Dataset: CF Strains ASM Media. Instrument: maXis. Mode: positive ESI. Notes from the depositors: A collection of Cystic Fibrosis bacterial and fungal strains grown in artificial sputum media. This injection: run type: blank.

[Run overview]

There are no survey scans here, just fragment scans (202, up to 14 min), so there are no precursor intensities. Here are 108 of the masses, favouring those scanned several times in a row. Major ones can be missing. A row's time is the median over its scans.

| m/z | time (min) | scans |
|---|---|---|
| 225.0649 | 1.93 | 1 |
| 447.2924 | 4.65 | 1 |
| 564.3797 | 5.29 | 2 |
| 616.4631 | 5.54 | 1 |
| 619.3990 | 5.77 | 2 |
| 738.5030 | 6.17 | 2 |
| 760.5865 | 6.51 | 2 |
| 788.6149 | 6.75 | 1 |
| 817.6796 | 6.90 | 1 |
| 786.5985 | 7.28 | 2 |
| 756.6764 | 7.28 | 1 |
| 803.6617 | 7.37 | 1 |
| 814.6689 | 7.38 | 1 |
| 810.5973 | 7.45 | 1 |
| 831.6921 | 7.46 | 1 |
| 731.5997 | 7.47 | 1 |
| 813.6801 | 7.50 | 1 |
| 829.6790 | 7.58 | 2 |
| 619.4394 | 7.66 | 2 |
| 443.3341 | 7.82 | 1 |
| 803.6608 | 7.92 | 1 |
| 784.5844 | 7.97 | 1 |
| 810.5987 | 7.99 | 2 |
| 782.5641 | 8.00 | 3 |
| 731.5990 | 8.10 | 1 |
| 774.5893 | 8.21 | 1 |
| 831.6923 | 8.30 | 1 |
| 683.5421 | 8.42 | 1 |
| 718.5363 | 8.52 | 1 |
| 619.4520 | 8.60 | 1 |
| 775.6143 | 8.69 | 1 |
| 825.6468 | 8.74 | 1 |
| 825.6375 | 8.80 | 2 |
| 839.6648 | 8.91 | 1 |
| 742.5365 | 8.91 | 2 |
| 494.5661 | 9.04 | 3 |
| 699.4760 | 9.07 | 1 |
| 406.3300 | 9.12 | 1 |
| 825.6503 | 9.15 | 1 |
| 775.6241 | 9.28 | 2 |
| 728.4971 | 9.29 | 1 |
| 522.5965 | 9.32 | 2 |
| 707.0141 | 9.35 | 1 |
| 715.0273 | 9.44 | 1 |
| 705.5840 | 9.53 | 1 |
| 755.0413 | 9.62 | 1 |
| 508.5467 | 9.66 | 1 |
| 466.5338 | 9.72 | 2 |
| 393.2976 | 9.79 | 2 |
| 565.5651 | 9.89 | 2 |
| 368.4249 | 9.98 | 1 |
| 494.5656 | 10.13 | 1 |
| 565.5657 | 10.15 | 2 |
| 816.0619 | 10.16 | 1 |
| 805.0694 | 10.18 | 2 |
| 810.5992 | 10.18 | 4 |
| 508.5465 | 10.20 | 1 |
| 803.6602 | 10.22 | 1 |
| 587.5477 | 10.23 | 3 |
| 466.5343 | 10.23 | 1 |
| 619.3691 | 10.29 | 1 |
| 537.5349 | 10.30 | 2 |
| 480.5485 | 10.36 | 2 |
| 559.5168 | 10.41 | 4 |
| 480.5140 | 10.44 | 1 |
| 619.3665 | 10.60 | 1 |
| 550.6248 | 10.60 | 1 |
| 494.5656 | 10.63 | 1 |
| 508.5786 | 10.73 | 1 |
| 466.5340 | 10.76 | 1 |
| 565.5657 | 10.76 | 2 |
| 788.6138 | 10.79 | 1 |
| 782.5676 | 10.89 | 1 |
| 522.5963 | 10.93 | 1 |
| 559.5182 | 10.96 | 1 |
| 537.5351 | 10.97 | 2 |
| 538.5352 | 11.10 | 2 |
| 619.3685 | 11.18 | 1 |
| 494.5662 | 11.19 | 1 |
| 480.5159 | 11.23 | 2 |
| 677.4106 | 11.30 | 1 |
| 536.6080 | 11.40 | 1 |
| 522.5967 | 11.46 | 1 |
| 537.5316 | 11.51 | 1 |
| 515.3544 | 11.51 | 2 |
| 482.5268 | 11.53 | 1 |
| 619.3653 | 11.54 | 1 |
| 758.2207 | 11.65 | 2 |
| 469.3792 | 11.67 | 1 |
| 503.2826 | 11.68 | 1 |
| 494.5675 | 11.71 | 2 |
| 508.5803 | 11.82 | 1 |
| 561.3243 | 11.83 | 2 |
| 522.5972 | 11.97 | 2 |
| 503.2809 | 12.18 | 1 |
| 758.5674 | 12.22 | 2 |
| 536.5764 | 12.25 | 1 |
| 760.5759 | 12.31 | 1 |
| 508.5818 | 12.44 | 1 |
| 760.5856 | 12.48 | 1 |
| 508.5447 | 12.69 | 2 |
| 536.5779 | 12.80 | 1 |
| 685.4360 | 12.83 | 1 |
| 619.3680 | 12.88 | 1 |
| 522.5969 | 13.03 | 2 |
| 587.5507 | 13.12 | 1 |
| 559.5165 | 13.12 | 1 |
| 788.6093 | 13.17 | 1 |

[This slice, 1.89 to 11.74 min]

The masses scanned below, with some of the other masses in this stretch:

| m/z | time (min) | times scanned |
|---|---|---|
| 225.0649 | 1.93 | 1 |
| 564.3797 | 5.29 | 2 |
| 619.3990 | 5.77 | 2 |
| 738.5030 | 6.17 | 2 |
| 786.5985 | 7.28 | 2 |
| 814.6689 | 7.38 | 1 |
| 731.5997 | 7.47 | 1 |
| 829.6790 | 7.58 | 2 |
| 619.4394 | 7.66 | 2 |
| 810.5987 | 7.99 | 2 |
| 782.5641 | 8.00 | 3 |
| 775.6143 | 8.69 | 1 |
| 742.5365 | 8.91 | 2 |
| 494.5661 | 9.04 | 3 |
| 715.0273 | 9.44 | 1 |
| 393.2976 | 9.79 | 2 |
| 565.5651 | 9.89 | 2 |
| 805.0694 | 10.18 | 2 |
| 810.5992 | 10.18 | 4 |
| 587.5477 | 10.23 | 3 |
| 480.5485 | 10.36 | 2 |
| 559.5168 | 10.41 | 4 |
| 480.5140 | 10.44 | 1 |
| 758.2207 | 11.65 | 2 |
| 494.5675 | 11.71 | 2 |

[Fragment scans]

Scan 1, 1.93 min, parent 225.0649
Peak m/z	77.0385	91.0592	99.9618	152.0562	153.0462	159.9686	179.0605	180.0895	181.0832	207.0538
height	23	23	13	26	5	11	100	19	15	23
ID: [M+H]+ of C13H8N2O2; best candidate, uncertain: phenazine-1-carboxylic acid, O=C(O)c1cccc2nc3ccccc3nc12.
Candidates for C13H8N2O2 [M+H]+, with the chance of each:
phenazine-1-carboxylic acid, O=C(O)c1cccc2nc3ccccc3nc12: 0.64
phenazine-2-carboxylic acid, O=C(O)c1ccc2nc3ccccc3nc2c1: 0.04
something else: 0.32
Peaks:
77.0385 C6H5+
179.0605 C12H7N2+ loss of CH2O2
207.0538 C13H7N2O+ loss of H2O

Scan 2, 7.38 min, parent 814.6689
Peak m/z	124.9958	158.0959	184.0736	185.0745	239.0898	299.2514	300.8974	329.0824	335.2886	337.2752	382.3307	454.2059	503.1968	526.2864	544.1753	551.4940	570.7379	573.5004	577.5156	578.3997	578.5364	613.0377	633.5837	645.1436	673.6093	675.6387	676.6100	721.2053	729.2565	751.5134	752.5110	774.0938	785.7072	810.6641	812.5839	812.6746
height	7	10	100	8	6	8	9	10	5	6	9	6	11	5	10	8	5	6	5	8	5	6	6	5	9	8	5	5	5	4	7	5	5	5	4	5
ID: Ion formula probably C47H93NO7P+. Class: Glycerophospholipids.
Peaks:
158.0959 C11H12N+
337.2752 C21H37O3+
382.3307 C23H44NO3+
573.5004 C34H70O4P+
633.5837 C41H77O4+
675.6387 C41H88O4P+

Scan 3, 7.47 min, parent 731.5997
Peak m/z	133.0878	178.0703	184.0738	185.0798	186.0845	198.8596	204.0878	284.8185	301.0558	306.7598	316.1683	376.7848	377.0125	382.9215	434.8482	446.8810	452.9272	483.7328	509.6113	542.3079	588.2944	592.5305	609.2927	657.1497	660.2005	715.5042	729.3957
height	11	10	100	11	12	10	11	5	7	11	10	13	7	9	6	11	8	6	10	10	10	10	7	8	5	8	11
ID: Ion formula probably C41H84N2O6P+. A better scan would help confirm this.

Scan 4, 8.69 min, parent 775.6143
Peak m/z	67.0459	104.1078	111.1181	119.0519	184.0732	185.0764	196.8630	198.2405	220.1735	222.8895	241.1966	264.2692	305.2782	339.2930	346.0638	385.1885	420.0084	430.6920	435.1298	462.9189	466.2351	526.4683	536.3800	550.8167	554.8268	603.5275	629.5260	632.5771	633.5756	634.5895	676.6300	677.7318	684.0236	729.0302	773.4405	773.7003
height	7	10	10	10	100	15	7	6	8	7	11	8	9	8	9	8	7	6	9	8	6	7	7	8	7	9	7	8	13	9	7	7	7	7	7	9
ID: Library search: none. Formula: undetermined. Small ions: 111.1181 C8H15+, 104.1078 C5H14NO+.

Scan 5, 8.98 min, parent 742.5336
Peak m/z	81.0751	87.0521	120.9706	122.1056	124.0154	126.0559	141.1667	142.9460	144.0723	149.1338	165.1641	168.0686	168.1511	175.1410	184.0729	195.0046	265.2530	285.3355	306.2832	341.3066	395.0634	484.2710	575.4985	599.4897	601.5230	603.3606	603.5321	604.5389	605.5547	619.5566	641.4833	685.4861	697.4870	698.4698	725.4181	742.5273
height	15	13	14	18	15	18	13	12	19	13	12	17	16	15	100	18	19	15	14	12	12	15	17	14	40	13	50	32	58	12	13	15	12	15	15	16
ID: Ion formula probably C41H77NO8P+. A better scan would help confirm this.
Peaks:
124.0154 C2H7NO3P+
126.0559 C6H8NO2+
149.1338 C11H17+
165.1641 C12H21+
195.0046 C5H8O6P+
265.2530 C18H33O+
341.3066 C21H41O3+
601.5230 C39H69O4+
603.5321 C39H71O4+
605.5547 C39H73O4+
685.4861 C38H70O8P+ loss of C3H7N
698.4698 C38H69NO8P+ loss of C3H8

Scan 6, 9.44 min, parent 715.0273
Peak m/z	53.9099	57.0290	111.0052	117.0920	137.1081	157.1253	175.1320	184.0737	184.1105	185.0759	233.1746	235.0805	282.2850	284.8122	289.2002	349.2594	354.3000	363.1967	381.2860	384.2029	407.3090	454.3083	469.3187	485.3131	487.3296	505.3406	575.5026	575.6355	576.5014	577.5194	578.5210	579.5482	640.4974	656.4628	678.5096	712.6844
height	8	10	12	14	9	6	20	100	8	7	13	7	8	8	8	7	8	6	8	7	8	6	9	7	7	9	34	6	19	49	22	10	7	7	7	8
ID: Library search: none. Formula: undetermined. Small ions: 137.1081 C8H13N2+, 117.0920 C6H13O2+.

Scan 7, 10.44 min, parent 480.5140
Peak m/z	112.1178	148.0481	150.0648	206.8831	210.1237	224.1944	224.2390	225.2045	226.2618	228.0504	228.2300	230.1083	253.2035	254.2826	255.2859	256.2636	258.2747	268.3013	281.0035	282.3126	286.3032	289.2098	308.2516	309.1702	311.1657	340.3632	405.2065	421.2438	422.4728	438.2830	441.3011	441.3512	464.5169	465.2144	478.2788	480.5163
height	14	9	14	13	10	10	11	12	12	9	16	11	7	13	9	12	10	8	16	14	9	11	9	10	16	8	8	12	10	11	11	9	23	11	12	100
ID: Ion formula probably C32H66NO+.

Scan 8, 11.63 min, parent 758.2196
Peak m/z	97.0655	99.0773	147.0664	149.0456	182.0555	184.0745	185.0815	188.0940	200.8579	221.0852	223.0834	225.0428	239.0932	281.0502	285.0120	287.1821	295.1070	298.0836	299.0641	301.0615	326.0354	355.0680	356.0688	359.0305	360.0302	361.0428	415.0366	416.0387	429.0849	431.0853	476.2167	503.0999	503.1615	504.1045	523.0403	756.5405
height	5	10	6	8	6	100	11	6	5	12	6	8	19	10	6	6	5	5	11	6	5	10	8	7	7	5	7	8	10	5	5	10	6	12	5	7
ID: Reads as siloxane background ion. A better scan would help confirm this.

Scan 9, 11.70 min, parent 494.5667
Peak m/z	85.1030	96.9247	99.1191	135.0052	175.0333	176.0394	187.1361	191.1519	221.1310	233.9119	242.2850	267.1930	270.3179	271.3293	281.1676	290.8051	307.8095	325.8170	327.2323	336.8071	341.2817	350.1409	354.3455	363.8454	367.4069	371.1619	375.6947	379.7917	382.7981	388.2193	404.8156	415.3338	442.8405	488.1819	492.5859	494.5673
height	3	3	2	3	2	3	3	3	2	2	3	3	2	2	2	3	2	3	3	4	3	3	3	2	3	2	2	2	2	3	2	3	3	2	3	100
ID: Ion formula probably C34H72N+.

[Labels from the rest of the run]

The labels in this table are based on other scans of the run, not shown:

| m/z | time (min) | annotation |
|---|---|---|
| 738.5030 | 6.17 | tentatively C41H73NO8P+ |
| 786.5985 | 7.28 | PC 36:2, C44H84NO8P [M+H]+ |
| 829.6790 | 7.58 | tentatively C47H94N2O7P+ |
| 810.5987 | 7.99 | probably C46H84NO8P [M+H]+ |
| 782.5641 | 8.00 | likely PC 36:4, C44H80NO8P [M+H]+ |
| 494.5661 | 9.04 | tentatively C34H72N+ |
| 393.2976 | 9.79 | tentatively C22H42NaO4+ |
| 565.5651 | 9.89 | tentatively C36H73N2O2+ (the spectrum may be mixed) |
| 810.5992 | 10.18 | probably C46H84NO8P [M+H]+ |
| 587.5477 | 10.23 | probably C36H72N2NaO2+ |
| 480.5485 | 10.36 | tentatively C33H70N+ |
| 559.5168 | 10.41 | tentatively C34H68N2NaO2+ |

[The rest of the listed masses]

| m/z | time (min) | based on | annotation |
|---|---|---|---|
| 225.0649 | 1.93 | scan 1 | tentatively phenazine-1-carboxylic acid, C13H8N2O2 [M+H]+ |
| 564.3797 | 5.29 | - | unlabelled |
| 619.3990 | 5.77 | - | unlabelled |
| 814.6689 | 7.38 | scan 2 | tentatively C47H93NO7P+ |
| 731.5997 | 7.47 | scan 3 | tentatively C41H84N2O6P+ |
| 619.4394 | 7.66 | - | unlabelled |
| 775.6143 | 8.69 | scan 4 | unlabelled |
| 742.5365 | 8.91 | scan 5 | tentatively C41H77NO8P+ |
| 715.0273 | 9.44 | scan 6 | unlabelled |
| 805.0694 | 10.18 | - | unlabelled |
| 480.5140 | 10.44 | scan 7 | tentatively C32H66NO+ |
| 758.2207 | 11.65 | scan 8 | probably a siloxane background ion |
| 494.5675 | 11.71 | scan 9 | tentatively C34H72N+ |